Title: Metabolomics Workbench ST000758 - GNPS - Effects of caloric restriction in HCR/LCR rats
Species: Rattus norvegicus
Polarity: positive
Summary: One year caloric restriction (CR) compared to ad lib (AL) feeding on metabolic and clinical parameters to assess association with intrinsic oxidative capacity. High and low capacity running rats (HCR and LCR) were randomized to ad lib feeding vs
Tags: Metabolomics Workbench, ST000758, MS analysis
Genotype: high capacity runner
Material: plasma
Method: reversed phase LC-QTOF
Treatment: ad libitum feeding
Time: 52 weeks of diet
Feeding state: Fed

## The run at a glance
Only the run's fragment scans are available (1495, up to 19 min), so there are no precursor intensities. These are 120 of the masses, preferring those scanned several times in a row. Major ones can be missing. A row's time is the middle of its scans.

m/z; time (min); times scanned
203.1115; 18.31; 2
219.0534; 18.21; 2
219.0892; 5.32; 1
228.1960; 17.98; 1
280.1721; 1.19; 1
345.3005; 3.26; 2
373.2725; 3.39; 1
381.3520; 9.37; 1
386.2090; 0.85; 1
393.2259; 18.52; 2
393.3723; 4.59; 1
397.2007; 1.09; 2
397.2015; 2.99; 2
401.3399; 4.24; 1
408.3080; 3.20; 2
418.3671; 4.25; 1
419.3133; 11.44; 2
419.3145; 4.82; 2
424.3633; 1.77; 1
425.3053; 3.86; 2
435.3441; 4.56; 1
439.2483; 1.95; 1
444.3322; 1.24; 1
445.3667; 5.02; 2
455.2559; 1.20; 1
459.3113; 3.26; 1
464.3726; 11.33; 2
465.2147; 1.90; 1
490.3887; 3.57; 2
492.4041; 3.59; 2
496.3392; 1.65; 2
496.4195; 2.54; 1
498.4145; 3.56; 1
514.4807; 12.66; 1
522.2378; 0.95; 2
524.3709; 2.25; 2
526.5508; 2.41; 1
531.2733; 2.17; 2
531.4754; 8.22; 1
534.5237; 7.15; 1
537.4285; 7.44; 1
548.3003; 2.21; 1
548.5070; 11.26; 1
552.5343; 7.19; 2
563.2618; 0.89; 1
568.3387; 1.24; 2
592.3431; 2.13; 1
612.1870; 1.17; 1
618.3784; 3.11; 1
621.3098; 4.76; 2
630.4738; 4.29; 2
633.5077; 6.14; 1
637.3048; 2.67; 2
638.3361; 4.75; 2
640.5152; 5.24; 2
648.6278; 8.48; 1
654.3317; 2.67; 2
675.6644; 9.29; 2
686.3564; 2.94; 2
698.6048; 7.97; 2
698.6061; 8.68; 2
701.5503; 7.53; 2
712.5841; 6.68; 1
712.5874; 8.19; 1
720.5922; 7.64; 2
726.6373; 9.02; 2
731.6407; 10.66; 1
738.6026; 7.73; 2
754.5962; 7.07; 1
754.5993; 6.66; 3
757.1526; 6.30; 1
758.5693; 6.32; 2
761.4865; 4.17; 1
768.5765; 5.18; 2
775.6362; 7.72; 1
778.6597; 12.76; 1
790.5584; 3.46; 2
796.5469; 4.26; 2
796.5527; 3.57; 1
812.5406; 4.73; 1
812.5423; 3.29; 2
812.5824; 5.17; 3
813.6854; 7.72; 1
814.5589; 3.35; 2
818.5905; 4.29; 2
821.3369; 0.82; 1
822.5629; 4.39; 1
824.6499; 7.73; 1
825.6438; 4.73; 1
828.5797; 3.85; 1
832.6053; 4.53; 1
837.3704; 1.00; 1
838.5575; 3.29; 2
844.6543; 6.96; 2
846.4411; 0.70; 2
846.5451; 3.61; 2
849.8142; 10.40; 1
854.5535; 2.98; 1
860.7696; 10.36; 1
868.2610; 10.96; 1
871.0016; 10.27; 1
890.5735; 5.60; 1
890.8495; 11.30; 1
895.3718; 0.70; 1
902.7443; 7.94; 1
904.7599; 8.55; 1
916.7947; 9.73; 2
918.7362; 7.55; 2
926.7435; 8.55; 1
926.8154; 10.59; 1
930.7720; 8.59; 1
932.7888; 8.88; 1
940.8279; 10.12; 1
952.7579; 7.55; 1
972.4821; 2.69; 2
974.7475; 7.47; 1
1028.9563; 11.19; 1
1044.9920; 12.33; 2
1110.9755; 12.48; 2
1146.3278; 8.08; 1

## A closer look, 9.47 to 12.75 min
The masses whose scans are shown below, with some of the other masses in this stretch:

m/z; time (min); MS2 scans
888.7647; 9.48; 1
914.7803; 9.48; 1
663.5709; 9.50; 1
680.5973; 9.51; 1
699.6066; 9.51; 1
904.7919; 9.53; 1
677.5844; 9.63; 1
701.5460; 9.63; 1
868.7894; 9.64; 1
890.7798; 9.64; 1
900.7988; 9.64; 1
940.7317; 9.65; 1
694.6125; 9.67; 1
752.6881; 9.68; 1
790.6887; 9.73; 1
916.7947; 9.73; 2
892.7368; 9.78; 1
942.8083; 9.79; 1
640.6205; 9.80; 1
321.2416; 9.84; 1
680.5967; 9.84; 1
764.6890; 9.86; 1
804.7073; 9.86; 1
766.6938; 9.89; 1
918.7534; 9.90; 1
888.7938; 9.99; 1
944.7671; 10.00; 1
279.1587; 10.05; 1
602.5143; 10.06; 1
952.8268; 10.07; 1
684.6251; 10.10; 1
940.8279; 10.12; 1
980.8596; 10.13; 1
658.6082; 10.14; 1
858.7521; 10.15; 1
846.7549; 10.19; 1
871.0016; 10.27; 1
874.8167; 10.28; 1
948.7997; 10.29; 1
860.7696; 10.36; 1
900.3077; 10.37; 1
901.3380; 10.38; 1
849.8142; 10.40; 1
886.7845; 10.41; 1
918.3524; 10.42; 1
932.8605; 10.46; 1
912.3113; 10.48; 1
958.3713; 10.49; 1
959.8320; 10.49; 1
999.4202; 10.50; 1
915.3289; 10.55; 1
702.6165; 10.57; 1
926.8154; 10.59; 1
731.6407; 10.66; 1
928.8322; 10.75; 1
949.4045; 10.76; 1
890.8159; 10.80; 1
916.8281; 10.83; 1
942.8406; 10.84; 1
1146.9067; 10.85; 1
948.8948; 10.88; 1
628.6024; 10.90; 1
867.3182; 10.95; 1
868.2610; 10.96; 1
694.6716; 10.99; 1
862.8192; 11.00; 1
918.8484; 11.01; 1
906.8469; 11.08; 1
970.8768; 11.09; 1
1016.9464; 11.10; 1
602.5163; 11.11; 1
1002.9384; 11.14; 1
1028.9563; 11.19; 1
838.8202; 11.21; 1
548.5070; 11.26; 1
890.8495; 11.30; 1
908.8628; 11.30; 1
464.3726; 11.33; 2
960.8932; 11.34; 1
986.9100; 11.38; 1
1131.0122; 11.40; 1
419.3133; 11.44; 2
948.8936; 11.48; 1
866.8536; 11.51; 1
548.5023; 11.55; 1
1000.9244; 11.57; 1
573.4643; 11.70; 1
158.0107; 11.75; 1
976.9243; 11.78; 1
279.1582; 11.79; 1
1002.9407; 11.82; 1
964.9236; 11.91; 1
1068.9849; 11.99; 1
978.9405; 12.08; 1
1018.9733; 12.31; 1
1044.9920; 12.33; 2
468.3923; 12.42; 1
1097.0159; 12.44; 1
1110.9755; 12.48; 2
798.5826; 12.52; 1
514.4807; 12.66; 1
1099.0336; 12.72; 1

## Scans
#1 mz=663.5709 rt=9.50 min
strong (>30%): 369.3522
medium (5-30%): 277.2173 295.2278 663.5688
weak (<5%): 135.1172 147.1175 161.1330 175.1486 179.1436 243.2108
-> Ion C45H75O3+, likely [M+H]+ of C45H74O3; structure open.
Candidates for C45H74O3 [M+H]+, with the chance of each:
- CCCCCc1oc(CCCCCCC(=O)OC2CCC3(C)C(=CCC4C3CCC3(C)C(C(C)CCCC(C)C)CCC43)C2)c(C)c1C 14%
- other 86%
Fragment ions:
- 277.2173 C18H29O2+
- 295.2278 C18H31O3+
- 369.3522 C27H45+
- 663.5688 C45H75O3+ (precursor)

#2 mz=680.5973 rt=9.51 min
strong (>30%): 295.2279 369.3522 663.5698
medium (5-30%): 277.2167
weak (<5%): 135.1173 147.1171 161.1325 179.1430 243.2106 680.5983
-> Appears at about the same time as scan 1, and together they fit one molecule, C45H74O3, as [M+H]+ there and [M+NH4]+ here. So this ion is probably C45H78NO3+.
Candidates for C45H74O3 [M+NH4]+, with the chance of each:
- CCCCCc1oc(CCCCCCC(=O)OC2CCC3(C)C(=CCC4C3CCC3(C)C(C(C)CCCC(C)C)CCC43)C2)c(C)c1C 14%
- CCCc1oc(CCCCCCCCC(=O)OC2CCC3(C)C(=CCC4C3CCC3(C)C(C(C)CCCC(C)C)CCC43)C2)c(C)c1C 10%
- other 76%
Fragment ions:
- 277.2167 C18H29O2+
- 295.2279 C18H31O3+
- 369.3522 C27H45+
- 663.5698 C45H75O3+ (loss of NH3)
- 680.5983 C45H78NO3+ (precursor)

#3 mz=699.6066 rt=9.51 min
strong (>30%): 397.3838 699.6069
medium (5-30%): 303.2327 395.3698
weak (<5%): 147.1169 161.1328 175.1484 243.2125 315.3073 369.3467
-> Tentatively CCC=CCC=CCC=CCC=CCC=CCCCC(=O)OC1CCC2(C)C(=CCC3C2CCC2(C)C(C(C)CCC(CC)C(C)C)CCC32)C1 or a related isomer (C49H78O2, [M+H]+). Likely class: Steroids and steroid derivatives.
Fragment ions:
- 303.2327 C20H31O2+
- 395.3698 C29H47+
- 397.3838 C29H49+
- 699.6069 C49H79O2+ (precursor)

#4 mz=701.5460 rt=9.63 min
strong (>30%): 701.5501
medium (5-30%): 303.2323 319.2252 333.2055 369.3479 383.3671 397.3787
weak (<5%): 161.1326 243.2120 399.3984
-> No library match. Formula: undetermined. Low-mass fragments fit 161.1326 C12H17+.

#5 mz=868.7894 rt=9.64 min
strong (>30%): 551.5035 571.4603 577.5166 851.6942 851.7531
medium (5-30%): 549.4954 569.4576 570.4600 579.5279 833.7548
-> Tentative composition C53H106NO7+.

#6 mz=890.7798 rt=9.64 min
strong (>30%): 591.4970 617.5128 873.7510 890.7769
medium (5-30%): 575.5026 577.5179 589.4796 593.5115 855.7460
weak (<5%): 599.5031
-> Tentative composition C55H104NO7+.
Fragment ions:
- 575.5026 C37H67O4+
- 577.5179 C37H69O4+
- 591.4970 C37H67O5+
- 593.5115 C37H69O5+
- 617.5128 C39H69O5+
- 855.7460 C55H99O6+ (loss of H2O + NH3)
- 873.7510 C55H101O7+ (loss of NH3)
- 890.7769 C55H104NO7+ (precursor)

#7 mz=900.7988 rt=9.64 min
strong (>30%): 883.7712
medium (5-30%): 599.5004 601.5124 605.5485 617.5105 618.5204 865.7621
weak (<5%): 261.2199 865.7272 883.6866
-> Tentative composition C57H106NO6+. A better scan would help confirm this.

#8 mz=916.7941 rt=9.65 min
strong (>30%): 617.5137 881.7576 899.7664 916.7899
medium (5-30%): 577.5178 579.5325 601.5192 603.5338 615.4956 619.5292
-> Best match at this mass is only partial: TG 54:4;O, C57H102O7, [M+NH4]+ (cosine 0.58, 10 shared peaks). Formula: undetermined. Mass differences fit H2O + NH3 to 881.7576.

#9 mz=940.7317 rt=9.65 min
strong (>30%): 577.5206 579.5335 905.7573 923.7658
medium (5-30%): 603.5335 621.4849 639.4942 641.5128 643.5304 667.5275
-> Composition C61H98NO6+; not identified further.

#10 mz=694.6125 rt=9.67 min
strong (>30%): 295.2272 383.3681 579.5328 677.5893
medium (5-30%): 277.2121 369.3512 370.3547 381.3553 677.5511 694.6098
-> Ion C46H80NO3+, likely [M+NH4]+ of C46H76O3; structure open. Likely class: Steroids and steroid derivatives.
Candidates for C46H76O3 [M+NH4]+, with the chance of each:
- CCCCCc1oc(CCCCCCC(=O)OC2CCC3(C)C(=CCC4C3CCC3(C)C(C(C)CCCCC(C)C)CCC43)C2)c(C)c1C (in silico) 11%
- CCCCCCc1cc(C)c(CCCCCCC(=O)OC2CCC3(C)C(=CCC4C3CCC3(C)C(C(C)CCCCC(C)C)CCC43)C2)o1 (in silico) 4%
- other 85%
Fragment ions:
- 295.2272 C18H31O3+
- 369.3512 C27H45+
- 383.3681 C28H47+
- 677.5893 C46H77O3+ (loss of NH3)
- 694.6098 C46H80NO3+ (precursor)

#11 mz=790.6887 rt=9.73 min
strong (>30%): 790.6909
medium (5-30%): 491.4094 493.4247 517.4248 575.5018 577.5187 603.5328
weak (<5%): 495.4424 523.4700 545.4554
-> Composition C49H92NO6+; not identified further. Likely class: Glycerolipids.
Fragment ions:
- 491.4094 C31H55O4+
- 493.4247 C31H57O4+
- 495.4424 C31H59O4+
- 517.4248 C33H57O4+
- 523.4700 C33H63O4+
- 545.4554 C35H61O4+
- 575.5018 C37H67O4+
- 577.5187 C37H69O4+
- 603.5328 C39H71O4+
- 790.6909 C49H92NO6+ (precursor)

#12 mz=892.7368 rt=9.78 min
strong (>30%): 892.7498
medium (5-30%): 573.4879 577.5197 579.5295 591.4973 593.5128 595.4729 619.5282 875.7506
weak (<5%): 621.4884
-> triacylglycerol; TG 54:8; C57H94O6; [M+NH4]+. Sum composition; the individual chains are not resolved.
Fragment ions:
- 573.4879 C37H65O4+
- 577.5197 C37H69O4+
- 591.4973 C37H67O5+
- 593.5128 C37H69O5+
- 595.4729 C39H63O4+
- 619.5282 C39H71O5+
- 621.4884 C41H65O4+
- 892.7498 C57H98NO6+ (precursor)

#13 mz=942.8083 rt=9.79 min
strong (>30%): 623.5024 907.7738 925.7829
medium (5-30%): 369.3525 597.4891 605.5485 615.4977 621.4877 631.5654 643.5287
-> Tentative composition C57H109NNaO7+. Another ion of the same compound would help confirm this.
Fragment ions:
- 369.3525 C27H45+
- 597.4891 C37H66NaO4+
- 615.4977 C37H68NaO5+
- 643.5287 C39H72NaO5+
- 925.7829 C57H106NaO7+ (loss of NH3)

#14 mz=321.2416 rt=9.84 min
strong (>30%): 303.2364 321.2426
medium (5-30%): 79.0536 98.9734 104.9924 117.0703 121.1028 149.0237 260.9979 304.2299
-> Tentative composition C20H33O3+.

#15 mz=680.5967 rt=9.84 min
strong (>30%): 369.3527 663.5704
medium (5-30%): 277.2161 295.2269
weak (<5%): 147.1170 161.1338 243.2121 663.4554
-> Ion C45H78NO3+, likely [M+NH4]+ of C45H74O3; structure open. Likely class: Steroids and steroid derivatives.
Candidates for C45H74O3 [M+NH4]+, with the chance of each:
- CCCCCc1oc(CCCCCCC(=O)OC2CCC3(C)C(=CCC4C3CCC3(C)C(C(C)CCCC(C)C)CCC43)C2)c(C)c1C 14%
- CCCc1oc(CCCCCCCCC(=O)OC2CCC3(C)C(=CCC4C3CCC3(C)C(C(C)CCCC(C)C)CCC43)C2)c(C)c1C 10%
- other 76%
Fragment ions:
- 277.2161 C18H29O2+
- 295.2269 C18H31O3+
- 369.3527 C27H45+
- 663.5704 C45H75O3+ (loss of NH3)

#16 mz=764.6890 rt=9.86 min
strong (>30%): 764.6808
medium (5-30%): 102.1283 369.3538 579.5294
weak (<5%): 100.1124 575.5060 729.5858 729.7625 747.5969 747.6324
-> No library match. Formula: undetermined. Low-mass fragments fit 102.1283 C6H16N+, 100.1124 C6H14N+.

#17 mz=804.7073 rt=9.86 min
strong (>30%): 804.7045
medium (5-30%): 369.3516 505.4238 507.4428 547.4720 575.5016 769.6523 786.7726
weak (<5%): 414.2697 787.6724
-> Composition C50H94NO6+; not identified further. Likely class: Glycerolipids.
Fragment ions:
- 369.3516 C27H45+
- 505.4238 C32H57O4+
- 507.4428 C32H59O4+
- 547.4720 C35H63O4+
- 575.5016 C37H67O4+
- 804.7045 C50H94NO6+ (precursor)

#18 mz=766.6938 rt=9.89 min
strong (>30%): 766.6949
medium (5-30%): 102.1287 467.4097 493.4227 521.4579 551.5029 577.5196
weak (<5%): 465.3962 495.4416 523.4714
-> Composition C47H92NO6+; not identified further. Likely class: Glycerolipids.
Fragment ions:
- 465.3962 C29H53O4+
- 467.4097 C29H55O4+
- 495.4416 C31H59O4+
- 521.4579 C33H61O4+
- 523.4714 C33H63O4+
- 551.5029 C35H67O4+
- 577.5196 C37H69O4+
- 766.6949 C47H92NO6+ (precursor)

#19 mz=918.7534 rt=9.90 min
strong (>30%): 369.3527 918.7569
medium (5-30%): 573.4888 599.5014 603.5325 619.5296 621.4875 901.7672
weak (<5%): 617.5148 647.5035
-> triacylglycerol; TG 56:9; C59H96O6; [M+NH4]+.
Fragment ions:
- 369.3527 C27H45+
- 573.4888 C37H65O4+
- 599.5014 C39H67O4+
- 603.5325 C39H71O4+
- 617.5148 C39H69O5+
- 619.5296 C39H71O5+
- 621.4875 C41H65O4+
- 647.5035 C43H67O4+
- 918.7569 C59H100NO6+ (precursor)

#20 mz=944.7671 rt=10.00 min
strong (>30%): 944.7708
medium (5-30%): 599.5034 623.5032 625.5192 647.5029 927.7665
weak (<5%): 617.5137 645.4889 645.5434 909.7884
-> Composition C61H102NO6+; not identified further. Likely class: Glycerolipids.
Fragment ions:
- 599.5034 C39H67O4+
- 617.5137 C39H69O5+
- 623.5032 C41H67O4+
- 625.5192 C41H69O4+
- 645.4889 C43H65O4+
- 645.5434 C41H73O5+
- 647.5029 C43H67O4+
- 927.7665 C61H101NO5+•
- 944.7708 C61H102NO6+ (precursor)

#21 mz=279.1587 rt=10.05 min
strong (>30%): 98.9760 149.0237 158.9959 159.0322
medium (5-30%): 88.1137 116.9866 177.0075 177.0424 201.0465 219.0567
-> Likely calcium adduct ion: CaC10H27N2O4+.

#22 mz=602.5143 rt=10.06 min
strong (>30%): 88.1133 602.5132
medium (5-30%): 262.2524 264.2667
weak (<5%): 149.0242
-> Tentative composition C38H68NO4+.

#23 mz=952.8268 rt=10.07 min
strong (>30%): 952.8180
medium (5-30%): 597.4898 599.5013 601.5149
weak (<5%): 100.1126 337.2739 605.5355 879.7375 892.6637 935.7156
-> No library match. Formula: undetermined. Low-mass fragments fit 100.1126 C6H14N+.

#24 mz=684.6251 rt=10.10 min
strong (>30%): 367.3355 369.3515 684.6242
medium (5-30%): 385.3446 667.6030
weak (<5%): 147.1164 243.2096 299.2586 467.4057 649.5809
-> [M+NH4]+ of CE 18:1;O, C45H78O3.
Fragment ions:
- 367.3355 C27H43+
- 369.3515 C27H45+
- 667.6030 C45H79O3+ (loss of NH3)
- 684.6242 C45H82NO3+ (precursor)

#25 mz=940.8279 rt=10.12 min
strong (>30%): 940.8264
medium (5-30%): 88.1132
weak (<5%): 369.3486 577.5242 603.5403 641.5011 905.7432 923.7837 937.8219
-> Tentative composition C60H108NO6+. What was isolated is the M+2 isotope of that ion.

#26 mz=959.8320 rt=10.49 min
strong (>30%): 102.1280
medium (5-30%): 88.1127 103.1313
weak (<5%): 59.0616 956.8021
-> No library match. Formula: undetermined. Low-mass fragments fit 102.1280 C6H16N+, 88.1127 C5H14N+.

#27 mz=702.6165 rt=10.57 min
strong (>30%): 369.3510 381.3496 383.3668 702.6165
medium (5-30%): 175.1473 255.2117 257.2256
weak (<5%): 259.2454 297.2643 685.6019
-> CE 21:5, C48H76O2, [M+NH4]+; cholesteryl ester by its class-specific fragments. Double-bond position and branching are not determined.
Fragment ions:
- 255.2117 C19H27+
- 257.2256 C19H29+
- 369.3510 C27H45+
- 383.3668 C28H47+
- 702.6165 C48H80NO2+ (precursor)

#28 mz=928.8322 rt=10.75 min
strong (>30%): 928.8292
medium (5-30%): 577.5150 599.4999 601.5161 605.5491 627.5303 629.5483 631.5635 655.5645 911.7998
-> Composition C59H110NO6+; not identified further.
Fragment ions:
- 605.5491 C39H73O4+
- 629.5483 C41H73O4+
- 631.5635 C41H75O4+
- 655.5645 C43H75O4+
- 928.8292 C59H110NO6+ (precursor)

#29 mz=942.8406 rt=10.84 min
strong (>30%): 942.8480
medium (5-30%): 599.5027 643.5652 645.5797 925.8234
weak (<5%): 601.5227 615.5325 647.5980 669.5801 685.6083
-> Tentative composition C60H112NO6+.
Fragment ions:
- 599.5027 C39H67O4+
- 601.5227 C39H69O4+
- 615.5325 C40H71O4+
- 643.5652 C42H75O4+
- 645.5797 C42H77O4+
- 647.5980 C42H79O4+
- 669.5801 C44H77O4+
- 925.8234 C60H109O6+ (loss of NH3)
- 942.8480 C60H112NO6+ (precursor)

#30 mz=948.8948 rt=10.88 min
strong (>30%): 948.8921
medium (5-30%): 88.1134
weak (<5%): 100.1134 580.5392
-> Tentative composition C60H118NO6+.

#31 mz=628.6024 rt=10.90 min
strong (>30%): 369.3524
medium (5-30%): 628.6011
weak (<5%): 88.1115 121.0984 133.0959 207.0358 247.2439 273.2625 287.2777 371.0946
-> [M+NH4]+ of CE 15:0, C42H74O2 (rule-based lipid annotation).
Fragment ions:
- 369.3524 C27H45+
- 628.6011 C42H78NO2+ (precursor)

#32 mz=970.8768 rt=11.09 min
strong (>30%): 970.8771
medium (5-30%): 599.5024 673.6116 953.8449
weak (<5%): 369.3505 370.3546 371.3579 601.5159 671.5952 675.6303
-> Composition C62H116NO6+; not identified further.
Fragment ions:
- 369.3505 C27H45+
- 599.5024 C39H67O4+
- 671.5952 C44H79O4+
- 673.6116 C44H81O4+
- 675.6303 C44H83O4+
- 970.8771 C62H116NO6+ (precursor)

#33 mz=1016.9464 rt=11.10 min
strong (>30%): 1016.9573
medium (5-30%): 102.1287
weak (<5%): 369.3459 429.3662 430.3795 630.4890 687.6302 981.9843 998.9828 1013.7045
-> Tentative composition C65H124NO6+. What was isolated is the M+2 isotope of that ion.

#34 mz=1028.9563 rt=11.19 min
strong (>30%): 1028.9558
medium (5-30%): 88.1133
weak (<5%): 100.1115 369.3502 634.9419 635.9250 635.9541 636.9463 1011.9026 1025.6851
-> Tentative composition C66H126NO6+.

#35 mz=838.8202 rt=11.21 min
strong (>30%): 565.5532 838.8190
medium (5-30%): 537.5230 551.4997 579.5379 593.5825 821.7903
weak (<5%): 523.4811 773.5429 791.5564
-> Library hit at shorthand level: TG O-50:0 | C53H104O5 | [M+NH4]+.
Fragment ions:
- 537.5230 C35H69O3+
- 565.5532 C37H73O3+
- 838.8190 C53H108NO5+ (precursor)

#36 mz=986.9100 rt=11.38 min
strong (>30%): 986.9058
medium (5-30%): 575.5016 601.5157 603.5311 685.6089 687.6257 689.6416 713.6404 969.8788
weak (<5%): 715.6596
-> Level 4: C63H120NO6+.
Fragment ions:
- 575.5016 C37H67O4+
- 689.6416 C45H85O4+
- 715.6596 C47H87O4+
- 986.9058 C63H120NO6+ (precursor)

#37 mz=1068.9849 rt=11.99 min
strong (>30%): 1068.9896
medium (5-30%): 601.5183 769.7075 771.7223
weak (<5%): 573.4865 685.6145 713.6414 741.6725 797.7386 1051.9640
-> Ion C69H130NO6+, likely [M+NH4]+ of C69H126O6; structure open. Likely class: Glycerolipids.
Fragment ions:
- 601.5183 C39H69O4+
- 685.6145 C45H81O4+
- 713.6414 C47H85O4+
- 741.6725 C49H89O4+
- 769.7075 C51H93O4+
- 771.7223 C51H95O4+
- 797.7386 C53H97O4+
- 1051.9640 C69H127O6+ (loss of NH3)
- 1068.9896 C69H130NO6+ (precursor)

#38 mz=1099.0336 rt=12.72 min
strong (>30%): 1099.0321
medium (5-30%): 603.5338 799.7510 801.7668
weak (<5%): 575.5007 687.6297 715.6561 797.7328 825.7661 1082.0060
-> Ion C71H136NO6+, likely [M+NH4]+ of C71H132O6; structure open. Likely class: Glycerolipids.
Fragment ions:
- 687.6297 C45H83O4+
- 799.7510 C53H99O4+
- 801.7668 C53H101O4+
- 825.7661 C55H101O4+
- 1082.0060 C71H133O6+ (loss of NH3)
- 1099.0321 C71H136NO6+ (precursor)

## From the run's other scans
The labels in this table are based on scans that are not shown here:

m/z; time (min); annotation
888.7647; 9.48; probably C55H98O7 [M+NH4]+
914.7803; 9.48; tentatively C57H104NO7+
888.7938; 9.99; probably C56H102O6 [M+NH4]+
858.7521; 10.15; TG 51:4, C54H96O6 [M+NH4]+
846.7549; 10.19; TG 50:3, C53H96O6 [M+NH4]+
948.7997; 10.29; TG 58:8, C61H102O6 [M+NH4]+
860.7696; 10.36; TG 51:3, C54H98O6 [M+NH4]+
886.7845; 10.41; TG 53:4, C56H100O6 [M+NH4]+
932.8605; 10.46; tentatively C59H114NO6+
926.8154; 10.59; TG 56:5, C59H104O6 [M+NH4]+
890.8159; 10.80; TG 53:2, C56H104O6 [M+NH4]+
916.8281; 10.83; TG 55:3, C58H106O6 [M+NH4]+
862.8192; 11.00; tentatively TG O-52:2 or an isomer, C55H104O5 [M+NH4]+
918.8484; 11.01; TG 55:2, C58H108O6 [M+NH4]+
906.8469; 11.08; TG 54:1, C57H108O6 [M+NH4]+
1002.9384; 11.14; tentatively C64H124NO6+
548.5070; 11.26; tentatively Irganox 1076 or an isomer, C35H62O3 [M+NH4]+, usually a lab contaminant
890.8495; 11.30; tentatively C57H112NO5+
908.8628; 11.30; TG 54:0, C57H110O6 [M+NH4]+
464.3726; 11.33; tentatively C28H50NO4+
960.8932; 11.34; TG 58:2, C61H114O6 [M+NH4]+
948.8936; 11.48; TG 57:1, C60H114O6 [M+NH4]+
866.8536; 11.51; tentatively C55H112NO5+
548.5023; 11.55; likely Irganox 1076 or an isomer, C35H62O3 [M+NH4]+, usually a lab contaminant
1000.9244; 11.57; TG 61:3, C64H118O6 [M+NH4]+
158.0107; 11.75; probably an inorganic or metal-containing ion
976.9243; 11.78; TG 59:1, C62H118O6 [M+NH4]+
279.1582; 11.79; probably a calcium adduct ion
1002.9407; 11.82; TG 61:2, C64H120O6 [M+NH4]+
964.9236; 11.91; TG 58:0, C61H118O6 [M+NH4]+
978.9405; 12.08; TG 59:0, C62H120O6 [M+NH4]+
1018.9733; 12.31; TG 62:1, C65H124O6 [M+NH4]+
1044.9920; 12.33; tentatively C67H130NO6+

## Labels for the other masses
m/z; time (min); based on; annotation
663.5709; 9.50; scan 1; probably C45H74O3 [M+H]+
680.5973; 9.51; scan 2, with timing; probably [M+NH4]+ of the molecule that gives 663.5709 (C45H74O3)
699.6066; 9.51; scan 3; tentatively CCC=CCC=CCC=CCC=CCC=CCCCC(=O)OC1CCC2(C)C(=CCC3C2CCC2(C)C(C(C)CCC(CC)C(C)C)CCC32)C1 or an isomer, C49H78O2 [M+H]+
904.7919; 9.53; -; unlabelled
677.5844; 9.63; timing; probably [M+H]+ of the molecule that gives 694.6125 (C46H76O3)
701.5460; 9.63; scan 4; unlabelled
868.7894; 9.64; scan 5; tentatively C53H106NO7+
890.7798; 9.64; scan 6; tentatively C55H104NO7+
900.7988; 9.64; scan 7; tentatively C57H106NO6+
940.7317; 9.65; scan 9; probably C61H98NO6+
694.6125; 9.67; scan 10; probably C46H76O3 [M+NH4]+
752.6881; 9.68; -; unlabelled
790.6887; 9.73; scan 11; C49H92NO6+
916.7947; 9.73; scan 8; unlabelled
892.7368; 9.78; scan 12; TG 54:8, C57H94O6 [M+NH4]+
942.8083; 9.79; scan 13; tentatively C57H109NNaO7+
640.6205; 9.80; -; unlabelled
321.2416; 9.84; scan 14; tentatively C20H33O3+
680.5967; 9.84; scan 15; probably C45H74O3 [M+NH4]+
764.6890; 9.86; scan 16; unlabelled
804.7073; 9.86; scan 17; C50H94NO6+
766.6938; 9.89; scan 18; C47H92NO6+
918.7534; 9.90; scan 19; TG 56:9, C59H96O6 [M+NH4]+
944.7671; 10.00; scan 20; C61H102NO6+
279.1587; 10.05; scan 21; probably a calcium adduct ion
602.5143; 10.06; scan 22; tentatively C38H68NO4+
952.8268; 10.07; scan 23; unlabelled
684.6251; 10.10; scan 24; CE 18:1;O, C45H78O3 [M+NH4]+
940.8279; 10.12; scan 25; perhaps an isotope peak of C60H108NO6+
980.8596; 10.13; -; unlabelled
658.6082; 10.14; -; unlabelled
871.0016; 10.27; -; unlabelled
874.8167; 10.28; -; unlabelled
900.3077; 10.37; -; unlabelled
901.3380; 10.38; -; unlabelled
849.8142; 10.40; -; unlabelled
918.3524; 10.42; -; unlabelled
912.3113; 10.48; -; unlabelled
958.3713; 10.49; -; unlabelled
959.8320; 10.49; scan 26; unlabelled
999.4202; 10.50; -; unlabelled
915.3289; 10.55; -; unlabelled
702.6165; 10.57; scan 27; CE 21:5, C48H76O2 [M+NH4]+
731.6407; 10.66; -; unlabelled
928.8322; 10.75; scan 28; C59H110NO6+
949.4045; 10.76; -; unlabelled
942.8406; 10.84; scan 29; tentatively C60H112NO6+
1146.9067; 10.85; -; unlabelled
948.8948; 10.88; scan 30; tentatively C60H118NO6+
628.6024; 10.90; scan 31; CE 15:0, C42H74O2 [M+NH4]+
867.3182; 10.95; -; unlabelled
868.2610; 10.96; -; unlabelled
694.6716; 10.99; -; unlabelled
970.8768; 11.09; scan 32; C62H116NO6+
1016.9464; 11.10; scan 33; perhaps an isotope peak of C65H124NO6+
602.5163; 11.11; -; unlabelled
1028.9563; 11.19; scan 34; tentatively C66H126NO6+
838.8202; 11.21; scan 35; putatively TG O-50:0, C53H104O5 [M+NH4]+
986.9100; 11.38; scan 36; C63H120NO6+
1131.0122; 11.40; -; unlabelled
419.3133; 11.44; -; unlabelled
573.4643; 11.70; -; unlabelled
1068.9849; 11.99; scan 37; probably C69H126O6 [M+NH4]+
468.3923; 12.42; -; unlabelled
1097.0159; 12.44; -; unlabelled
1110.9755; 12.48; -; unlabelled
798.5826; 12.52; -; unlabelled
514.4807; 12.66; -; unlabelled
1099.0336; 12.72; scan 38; probably C71H132O6 [M+NH4]+

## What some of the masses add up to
- At 9.50 min, 2 masses probably come from one molecule, C45H74O3: 663.5709 [M+H]+ and 680.5973 [M+NH4]+.
- At 9.67 min, 2 masses probably come from one molecule, C46H76O3: 694.6125 [M+NH4]+ and 677.5844 [M+H]+.